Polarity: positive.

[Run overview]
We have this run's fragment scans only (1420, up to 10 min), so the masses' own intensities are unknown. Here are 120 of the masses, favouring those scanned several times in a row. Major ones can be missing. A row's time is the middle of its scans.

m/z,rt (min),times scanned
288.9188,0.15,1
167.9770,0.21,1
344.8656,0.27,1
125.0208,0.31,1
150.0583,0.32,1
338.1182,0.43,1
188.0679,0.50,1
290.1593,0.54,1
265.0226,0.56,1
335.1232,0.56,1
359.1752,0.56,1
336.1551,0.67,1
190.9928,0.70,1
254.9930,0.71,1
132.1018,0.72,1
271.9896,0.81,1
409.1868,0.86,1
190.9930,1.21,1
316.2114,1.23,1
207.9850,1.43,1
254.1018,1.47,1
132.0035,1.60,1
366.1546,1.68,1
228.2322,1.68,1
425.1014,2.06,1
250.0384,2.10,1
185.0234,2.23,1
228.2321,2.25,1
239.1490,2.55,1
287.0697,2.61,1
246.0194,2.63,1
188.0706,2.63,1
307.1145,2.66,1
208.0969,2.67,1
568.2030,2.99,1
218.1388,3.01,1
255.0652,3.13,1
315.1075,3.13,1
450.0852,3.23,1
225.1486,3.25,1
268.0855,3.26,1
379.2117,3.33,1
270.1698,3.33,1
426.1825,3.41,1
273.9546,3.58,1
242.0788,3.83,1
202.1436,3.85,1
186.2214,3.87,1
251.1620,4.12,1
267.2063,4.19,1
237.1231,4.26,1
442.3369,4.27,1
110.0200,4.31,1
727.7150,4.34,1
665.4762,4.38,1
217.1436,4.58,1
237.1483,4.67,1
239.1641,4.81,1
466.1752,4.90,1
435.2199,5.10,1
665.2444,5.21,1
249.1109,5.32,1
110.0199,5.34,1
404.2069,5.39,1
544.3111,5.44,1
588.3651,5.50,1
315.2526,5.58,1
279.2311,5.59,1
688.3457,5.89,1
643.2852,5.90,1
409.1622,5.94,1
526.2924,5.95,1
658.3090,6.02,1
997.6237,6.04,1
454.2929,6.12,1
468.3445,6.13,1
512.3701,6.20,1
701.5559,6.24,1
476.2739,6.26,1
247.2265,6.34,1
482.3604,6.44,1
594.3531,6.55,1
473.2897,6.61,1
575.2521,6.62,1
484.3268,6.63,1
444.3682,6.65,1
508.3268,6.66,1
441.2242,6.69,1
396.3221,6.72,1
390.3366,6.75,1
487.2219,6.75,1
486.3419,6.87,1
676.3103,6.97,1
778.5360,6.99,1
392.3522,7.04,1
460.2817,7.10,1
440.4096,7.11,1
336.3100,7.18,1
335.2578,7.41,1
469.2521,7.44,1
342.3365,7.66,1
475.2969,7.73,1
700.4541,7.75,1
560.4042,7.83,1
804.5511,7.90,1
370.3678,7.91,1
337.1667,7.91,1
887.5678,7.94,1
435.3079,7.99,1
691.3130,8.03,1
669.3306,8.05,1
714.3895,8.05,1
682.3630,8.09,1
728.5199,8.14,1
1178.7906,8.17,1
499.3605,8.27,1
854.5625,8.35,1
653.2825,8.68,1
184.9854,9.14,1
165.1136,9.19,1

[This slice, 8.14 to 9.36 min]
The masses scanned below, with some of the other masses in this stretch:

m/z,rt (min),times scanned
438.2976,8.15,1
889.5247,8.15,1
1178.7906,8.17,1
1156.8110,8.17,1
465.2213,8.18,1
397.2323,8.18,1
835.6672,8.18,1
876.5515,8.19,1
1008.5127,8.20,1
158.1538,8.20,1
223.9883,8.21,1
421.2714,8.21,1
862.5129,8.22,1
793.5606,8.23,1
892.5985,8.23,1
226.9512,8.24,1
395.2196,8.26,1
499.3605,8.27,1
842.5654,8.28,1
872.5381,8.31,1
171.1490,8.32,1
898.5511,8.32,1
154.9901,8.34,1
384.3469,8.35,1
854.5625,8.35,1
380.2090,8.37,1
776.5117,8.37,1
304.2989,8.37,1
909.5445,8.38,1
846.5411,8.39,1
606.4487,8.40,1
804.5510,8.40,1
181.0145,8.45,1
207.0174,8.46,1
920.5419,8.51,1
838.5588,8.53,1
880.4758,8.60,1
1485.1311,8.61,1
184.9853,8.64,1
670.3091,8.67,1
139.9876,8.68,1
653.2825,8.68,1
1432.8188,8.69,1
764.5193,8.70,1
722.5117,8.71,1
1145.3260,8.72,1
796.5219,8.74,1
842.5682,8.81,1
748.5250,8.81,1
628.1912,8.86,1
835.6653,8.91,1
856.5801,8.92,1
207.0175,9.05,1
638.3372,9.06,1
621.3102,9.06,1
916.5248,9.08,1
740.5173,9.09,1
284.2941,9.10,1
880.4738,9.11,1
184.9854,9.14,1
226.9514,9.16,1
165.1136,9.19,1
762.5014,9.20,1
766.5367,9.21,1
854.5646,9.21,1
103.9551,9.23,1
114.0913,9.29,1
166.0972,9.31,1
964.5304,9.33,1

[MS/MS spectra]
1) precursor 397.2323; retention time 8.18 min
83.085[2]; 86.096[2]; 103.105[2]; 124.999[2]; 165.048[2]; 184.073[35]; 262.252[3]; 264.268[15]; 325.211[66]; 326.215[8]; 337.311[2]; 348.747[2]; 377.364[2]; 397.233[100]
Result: Formula candidates: C20H33N2O6+, score 0.10.

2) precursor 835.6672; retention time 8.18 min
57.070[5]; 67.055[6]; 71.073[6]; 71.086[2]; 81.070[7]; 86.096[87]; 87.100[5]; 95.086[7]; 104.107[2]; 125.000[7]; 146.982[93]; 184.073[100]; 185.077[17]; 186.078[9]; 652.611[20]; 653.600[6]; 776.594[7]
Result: Tentative composition C47H93N2NaO6P+.
Annotated peaks: m/z 57.070 C4H9+; m/z 67.055 C5H7+; m/z 81.070 C6H9+; m/z 86.096 C5H12N+; m/z 95.086 C7H11+; m/z 146.982 C2H5NaO4P+; m/z 776.594 C44H84NNaO6P+ loss of C3H9N

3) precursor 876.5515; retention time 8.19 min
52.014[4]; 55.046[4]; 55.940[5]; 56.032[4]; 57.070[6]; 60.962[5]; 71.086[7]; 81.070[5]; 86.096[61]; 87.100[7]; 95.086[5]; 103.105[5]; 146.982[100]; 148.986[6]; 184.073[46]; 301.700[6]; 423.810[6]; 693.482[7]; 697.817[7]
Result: Probably PC 42:10, C50H80NO8P, as [M+Na]+. This scan alone may not settle the call.
Annotated peaks: m/z 57.070 C4H9+; m/z 71.086 C5H11+; m/z 81.070 C6H9+; m/z 86.096 C5H12N+; m/z 95.086 C7H11+; m/z 146.982 C2H5NaO4P+; m/z 693.482 C38H71NaO7P+

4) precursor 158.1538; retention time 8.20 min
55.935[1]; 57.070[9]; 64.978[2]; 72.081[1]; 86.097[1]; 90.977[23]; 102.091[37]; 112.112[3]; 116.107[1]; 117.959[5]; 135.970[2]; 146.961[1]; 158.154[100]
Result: Ion C9H20NO+, likely [M+H]+ of C9H19NO; structure open.
Annotated peaks: m/z 57.070 C4H9+; m/z 102.091 C5H12NO+ loss of C4H8; m/z 112.112 C7H14N+ loss of C2H6O; m/z 158.154 C9H20NO+ (precursor)

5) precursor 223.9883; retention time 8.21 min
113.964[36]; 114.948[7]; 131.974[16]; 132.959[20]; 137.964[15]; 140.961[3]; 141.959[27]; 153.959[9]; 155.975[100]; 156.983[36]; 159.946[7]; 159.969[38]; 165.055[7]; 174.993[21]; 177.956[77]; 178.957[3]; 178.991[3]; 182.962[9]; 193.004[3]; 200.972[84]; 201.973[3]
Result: Likely inorganic or metal-containing ion.

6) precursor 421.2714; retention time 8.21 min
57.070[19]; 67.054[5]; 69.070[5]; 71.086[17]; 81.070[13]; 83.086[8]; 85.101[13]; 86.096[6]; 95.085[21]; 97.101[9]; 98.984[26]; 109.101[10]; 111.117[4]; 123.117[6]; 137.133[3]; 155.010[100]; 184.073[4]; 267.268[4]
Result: Tentative composition C21H42O6P+. Likely class: Glycerophospholipids.
Candidates for C21H41O6P [M+H]+, with the chance of each: CPA(18:0/0:0), CCCCCCCCCCCCCCCCCC(=O)OCC1COP(=O)(O)O1: 0.41; other: 0.59
Annotated peaks: m/z 57.070 C4H9+; m/z 67.054 C5H7+; m/z 69.070 C5H9+; m/z 71.086 C5H11+; m/z 81.070 C6H9+; m/z 83.086 C6H11+; m/z 85.101 C6H13+; m/z 95.085 C7H11+; m/z 97.101 C7H13+; m/z 98.984 H4O4P+; m/z 109.101 C8H13+; m/z 111.117 C8H15+; m/z 123.117 C9H15+; m/z 155.010 C3H8O5P+

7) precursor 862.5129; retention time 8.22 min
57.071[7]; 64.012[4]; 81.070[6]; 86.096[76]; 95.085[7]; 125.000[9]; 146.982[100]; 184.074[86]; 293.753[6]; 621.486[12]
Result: By mass alone: 95.085 C7H11+, 86.096 C5H12N+, 81.070 C6H9+.

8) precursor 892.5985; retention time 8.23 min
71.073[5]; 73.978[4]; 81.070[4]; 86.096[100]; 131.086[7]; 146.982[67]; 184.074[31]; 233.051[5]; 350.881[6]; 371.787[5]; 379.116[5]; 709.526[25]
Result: By mass alone: 131.086 C10H11+, 86.096 C5H12N+.

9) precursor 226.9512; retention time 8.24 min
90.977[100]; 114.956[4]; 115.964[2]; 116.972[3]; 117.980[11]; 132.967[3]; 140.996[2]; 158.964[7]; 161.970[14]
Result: Likely salt cluster ion.

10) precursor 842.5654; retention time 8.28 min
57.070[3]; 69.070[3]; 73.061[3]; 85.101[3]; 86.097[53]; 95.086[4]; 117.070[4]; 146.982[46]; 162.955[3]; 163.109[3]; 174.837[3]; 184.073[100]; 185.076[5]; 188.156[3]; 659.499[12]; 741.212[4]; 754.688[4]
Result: Tentative composition C47H82NNaO8P+. Likely class: Glycerophospholipids.
Annotated peaks: m/z 86.097 C5H12N+; m/z 95.086 C7H11+; m/z 146.982 C2H5NaO4P+

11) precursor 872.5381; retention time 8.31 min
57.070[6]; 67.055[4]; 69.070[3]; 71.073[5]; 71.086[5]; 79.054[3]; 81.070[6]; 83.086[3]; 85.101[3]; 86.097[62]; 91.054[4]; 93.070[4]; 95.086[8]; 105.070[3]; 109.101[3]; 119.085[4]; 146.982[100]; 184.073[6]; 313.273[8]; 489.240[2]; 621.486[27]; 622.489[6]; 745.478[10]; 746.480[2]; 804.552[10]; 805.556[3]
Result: By mass alone: 95.086 C7H11+, 86.097 C5H12N+, 81.070 C6H9+, 71.086 C5H11+, 57.070 C4H9+.

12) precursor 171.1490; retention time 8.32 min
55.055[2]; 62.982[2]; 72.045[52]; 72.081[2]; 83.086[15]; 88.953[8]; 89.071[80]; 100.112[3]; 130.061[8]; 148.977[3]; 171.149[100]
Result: Ion C9H19N2O+, likely [M+H]+ of C9H18N2O; structure open.
Candidates for C9H18N2O [M+H]+, with the chance of each: 3-Cyclohexyl-1,1-dimethylurea, CN(C)C(=O)NC1CCCCC1: 0.28; other: 0.72
Annotated peaks: m/z 72.045 C3H6NO+ loss of C6H13N; m/z 83.086 C6H11+ loss of C3H8N2O; m/z 89.071 C3H9N2O+ loss of C6H10; m/z 100.112 C6H14N+ loss of C3H5NO; m/z 171.149 C9H19N2O+ (precursor)

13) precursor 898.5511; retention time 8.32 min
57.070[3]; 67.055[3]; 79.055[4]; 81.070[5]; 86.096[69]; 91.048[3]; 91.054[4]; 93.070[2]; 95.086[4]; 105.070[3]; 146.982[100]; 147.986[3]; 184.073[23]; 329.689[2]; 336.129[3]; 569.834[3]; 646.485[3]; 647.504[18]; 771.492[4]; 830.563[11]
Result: By mass alone: 86.096 C5H12N+, 81.070 C6H9+.

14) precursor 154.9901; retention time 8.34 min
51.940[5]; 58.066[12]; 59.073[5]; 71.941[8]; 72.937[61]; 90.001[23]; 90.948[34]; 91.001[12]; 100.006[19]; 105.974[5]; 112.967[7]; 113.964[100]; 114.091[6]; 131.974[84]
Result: Likely inorganic or metal-containing ion.

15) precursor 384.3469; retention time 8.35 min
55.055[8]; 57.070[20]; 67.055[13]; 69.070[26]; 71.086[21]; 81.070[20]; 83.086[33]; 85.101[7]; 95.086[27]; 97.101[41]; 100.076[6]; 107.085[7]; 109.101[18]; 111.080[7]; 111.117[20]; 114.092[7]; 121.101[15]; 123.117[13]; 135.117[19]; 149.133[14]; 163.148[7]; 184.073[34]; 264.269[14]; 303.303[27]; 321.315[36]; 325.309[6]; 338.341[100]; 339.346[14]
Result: Formula C23H45NO3 ([M+H]+), rings plus double bonds: 2. No structure assigned.
Annotated peaks: m/z 55.055 C4H7+; m/z 57.070 C4H9+; m/z 67.055 C5H7+; m/z 69.070 C5H9+; m/z 71.086 C5H11+; m/z 81.070 C6H9+; m/z 83.086 C6H11+; m/z 85.101 C6H13+; m/z 95.086 C7H11+; m/z 97.101 C7H13+; m/z 100.076 C5H10NO+; m/z 107.085 C8H11+; m/z 109.101 C8H13+; m/z 111.080 C7H11O+; m/z 111.117 C8H15+; m/z 114.092 C6H12NO+; m/z 121.101 C9H13+; m/z 123.117 C9H15+; m/z 135.117 C10H15+; m/z 149.133 C11H17+; m/z 163.148 C12H19+; m/z 264.269 C18H34N+; m/z 321.315 C22H41O+ loss of CH5NO2; m/z 338.341 C22H44NO+ loss of CH2O2

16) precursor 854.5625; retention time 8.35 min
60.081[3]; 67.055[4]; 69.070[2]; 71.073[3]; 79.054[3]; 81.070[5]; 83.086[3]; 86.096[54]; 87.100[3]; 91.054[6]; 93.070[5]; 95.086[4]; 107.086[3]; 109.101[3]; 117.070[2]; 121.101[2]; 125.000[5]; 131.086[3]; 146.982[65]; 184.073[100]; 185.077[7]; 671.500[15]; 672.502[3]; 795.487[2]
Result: Tentative composition C48H82NNaO8P+. This ion alone may not settle the call.
Annotated peaks: m/z 81.070 C6H9+; m/z 86.096 C5H12N+; m/z 91.054 C7H7+; m/z 93.070 C7H9+; m/z 95.086 C7H11+; m/z 146.982 C2H5NaO4P+

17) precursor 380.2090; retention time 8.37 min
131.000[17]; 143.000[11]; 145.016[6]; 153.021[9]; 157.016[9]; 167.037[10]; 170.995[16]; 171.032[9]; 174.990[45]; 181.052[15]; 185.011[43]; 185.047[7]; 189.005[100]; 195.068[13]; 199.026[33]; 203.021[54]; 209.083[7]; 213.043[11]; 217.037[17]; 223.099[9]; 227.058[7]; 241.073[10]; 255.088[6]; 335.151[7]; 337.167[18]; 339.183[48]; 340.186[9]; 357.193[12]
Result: Likely metal adduct ion.

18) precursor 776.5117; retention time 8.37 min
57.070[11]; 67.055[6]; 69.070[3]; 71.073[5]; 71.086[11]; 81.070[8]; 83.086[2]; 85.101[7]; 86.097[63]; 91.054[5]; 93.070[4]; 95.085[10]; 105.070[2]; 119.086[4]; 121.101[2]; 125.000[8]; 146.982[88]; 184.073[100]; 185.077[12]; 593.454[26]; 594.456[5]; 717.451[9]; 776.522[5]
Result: By mass alone: 95.085 C7H11+, 91.054 C7H7+, 86.097 C5H12N+, 85.101 C6H13+, 81.070 C6H9+, 71.086 C5H11+, 67.055 C5H7+, 57.070 C4H9+.

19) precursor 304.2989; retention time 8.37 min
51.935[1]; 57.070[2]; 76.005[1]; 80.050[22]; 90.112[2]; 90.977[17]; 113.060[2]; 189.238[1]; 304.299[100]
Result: Composition C21H38N+; not identified further. Likely class: Pyridines and derivatives. This scan alone may not settle the call.
Annotated peaks: m/z 57.070 C4H9+; m/z 80.050 C5H6N+; m/z 304.299 C21H38N+ (precursor)

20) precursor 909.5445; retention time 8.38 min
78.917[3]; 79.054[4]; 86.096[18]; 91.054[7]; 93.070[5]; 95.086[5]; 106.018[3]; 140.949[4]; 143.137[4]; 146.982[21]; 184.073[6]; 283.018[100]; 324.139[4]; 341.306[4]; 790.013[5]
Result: By mass alone: 93.070 C7H9+, 91.054 C7H7+, 86.096 C5H12N+.

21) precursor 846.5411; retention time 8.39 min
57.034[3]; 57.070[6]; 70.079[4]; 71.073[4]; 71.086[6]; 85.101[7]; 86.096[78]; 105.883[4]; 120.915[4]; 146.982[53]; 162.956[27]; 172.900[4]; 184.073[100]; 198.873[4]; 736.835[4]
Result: By mass alone: 86.096 C5H12N+, 85.101 C6H13+, 71.086 C5H11+, 57.070 C4H9+.

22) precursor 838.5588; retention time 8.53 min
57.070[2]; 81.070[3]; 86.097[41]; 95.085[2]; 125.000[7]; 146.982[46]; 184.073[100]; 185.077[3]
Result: Composition C46H81NO10P+; not identified further. Likely class: Glycerophospholipids.
Annotated peaks: m/z 86.097 C5H12N+; m/z 125.000 C2H6O4P+; m/z 184.073 C5H15NO4P+

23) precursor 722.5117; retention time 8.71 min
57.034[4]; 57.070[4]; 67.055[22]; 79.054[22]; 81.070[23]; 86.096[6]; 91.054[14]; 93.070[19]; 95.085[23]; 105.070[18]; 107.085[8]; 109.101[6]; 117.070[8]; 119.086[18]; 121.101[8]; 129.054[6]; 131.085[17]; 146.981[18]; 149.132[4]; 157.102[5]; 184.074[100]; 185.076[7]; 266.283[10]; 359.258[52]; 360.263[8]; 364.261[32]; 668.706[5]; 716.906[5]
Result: Composition C41H73NO7P+; not identified further. Likely class: Glycerophospholipids.
Annotated peaks: m/z 57.034 C3H5O+; m/z 57.070 C4H9+; m/z 67.055 C5H7+; m/z 79.054 C6H7+; m/z 81.070 C6H9+; m/z 86.096 C5H12N+; m/z 91.054 C7H7+; m/z 93.070 C7H9+; m/z 95.085 C7H11+; m/z 105.070 C8H9+; m/z 107.085 C8H11+; m/z 109.101 C8H13+; m/z 117.070 C9H9+; m/z 119.086 C9H11+; m/z 121.101 C9H13+; m/z 129.054 C6H9O3+; m/z 131.085 C10H11+; m/z 149.132 C11H17+; m/z 157.102 C12H13+; m/z 184.074 C5H15NO4P+; m/z 359.258 C23H35O3+; m/z 364.261 C18H39NO4P+

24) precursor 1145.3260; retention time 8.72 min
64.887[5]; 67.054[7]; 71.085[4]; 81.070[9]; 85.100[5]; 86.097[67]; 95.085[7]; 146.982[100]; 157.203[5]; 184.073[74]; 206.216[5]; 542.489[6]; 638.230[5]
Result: By mass alone: 95.085 C7H11+, 86.097 C5H12N+, 81.070 C6H9+, 67.054 C5H7+.

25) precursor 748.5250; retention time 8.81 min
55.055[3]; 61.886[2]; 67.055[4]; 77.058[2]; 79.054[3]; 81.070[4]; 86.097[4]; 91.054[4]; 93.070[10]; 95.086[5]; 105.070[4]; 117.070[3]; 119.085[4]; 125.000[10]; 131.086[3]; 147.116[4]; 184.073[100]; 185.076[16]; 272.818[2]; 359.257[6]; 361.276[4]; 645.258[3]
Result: Composition C43H75NO7P+; not identified further. Likely class: Glycerophospholipids.
Annotated peaks: m/z 86.097 C5H12N+; m/z 91.054 C7H7+; m/z 93.070 C7H9+; m/z 95.086 C7H11+; m/z 125.000 C2H6O4P+; m/z 184.073 C5H15NO4P+; m/z 359.257 C23H35O3+

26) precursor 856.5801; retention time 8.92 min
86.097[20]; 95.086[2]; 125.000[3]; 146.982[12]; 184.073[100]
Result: [M+H]+ of PC 42:9, C50H82NO8P.
Annotated peaks: m/z 86.097 C5H12N+; m/z 184.073 C5H15NO4P+

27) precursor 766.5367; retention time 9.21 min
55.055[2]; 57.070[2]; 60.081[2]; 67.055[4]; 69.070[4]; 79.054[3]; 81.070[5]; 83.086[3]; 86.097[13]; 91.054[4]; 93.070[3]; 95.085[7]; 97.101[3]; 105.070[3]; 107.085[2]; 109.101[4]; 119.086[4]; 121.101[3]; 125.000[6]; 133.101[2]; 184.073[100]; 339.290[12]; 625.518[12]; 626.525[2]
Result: Composition C43H77NO8P+; not identified further. Likely class: Glycerophospholipids.
Annotated peaks: m/z 67.055 C5H7+; m/z 69.070 C5H9+; m/z 81.070 C6H9+; m/z 86.097 C5H12N+; m/z 95.085 C7H11+; m/z 125.000 C2H6O4P+; m/z 184.073 C5H15NO4P+; m/z 339.290 C21H39O3+; m/z 625.518 C41H69O4+

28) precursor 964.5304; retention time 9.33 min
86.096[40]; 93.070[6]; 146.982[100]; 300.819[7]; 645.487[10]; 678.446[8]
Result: By mass alone: 93.070 C7H9+, 86.096 C5H12N+.

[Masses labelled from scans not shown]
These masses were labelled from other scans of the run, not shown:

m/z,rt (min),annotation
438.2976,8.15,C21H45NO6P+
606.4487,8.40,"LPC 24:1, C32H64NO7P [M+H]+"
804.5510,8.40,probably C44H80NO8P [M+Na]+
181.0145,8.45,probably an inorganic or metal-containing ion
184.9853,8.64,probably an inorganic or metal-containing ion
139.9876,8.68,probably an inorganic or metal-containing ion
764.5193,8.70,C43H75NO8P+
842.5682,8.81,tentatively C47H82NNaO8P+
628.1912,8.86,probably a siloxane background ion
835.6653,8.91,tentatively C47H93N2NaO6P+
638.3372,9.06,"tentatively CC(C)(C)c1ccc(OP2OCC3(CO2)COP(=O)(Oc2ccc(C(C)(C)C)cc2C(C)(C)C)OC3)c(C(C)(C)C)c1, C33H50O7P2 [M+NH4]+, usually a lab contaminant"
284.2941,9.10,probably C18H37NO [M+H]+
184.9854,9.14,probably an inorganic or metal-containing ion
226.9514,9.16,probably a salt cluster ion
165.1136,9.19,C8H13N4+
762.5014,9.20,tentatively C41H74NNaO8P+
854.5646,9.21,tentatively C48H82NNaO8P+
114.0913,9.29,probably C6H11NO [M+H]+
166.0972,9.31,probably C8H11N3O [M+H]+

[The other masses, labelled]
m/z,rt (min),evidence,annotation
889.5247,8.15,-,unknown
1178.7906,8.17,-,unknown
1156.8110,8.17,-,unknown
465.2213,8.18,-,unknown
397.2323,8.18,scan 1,unknown
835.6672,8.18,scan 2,tentatively C47H93N2NaO6P+
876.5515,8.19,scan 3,"likely PC 42:10, C50H80NO8P [M+Na]+"
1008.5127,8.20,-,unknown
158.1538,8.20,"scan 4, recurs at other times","probably C9H19NO [M+H]+ (perhaps background, or a peak's tail)"
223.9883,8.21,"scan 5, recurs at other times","probably an inorganic or metal-containing ion (perhaps background, or a peak's tail)"
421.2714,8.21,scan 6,tentatively C21H42O6P+
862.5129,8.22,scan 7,unknown
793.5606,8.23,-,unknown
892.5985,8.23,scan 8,unknown
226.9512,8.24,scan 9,probably a salt cluster ion
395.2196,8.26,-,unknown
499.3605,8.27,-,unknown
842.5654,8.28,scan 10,tentatively C47H82NNaO8P+
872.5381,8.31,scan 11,unknown
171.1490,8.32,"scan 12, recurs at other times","probably C9H18N2O [M+H]+ (perhaps background, or a peak's tail)"
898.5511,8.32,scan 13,unknown
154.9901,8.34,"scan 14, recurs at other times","probably an inorganic or metal-containing ion (perhaps background, or a peak's tail)"
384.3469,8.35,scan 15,probably C23H45NO3 [M+H]+
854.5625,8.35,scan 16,tentatively C48H82NNaO8P+
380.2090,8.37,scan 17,probably a metal adduct ion
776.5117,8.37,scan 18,unknown
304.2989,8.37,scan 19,probably C21H38N+
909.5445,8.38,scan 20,unknown
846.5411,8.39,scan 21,unknown
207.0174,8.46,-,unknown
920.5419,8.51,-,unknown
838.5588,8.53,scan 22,C46H81NO10P+
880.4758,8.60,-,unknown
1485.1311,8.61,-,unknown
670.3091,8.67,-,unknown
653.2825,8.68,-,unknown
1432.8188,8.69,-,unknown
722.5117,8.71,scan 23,C41H73NO7P+
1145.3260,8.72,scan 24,unknown
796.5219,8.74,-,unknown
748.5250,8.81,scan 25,C43H75NO7P+
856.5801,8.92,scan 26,"PC 42:9, C50H82NO8P [M+H]+"
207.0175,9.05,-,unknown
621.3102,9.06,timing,"probably [M+H]+ of the molecule that gives 638.3372 (C33H50O7P2), usually a lab contaminant"
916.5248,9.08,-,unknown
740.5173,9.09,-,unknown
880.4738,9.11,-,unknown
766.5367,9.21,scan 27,C43H77NO8P+
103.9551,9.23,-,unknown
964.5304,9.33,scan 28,unknown

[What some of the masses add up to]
- At 9.06 min, 2 masses probably come from one molecule, tentatively CC(C)(C)c1ccc(OP2OCC3(CO2)COP(=O)(Oc2ccc(C(C)(C)C)cc2C(C)(C)C)OC3)c(C(C)(C)C)c1 (C33H50O7P2), usually a lab contaminant: 638.3372 [M+NH4]+ and 621.3102 [M+H]+.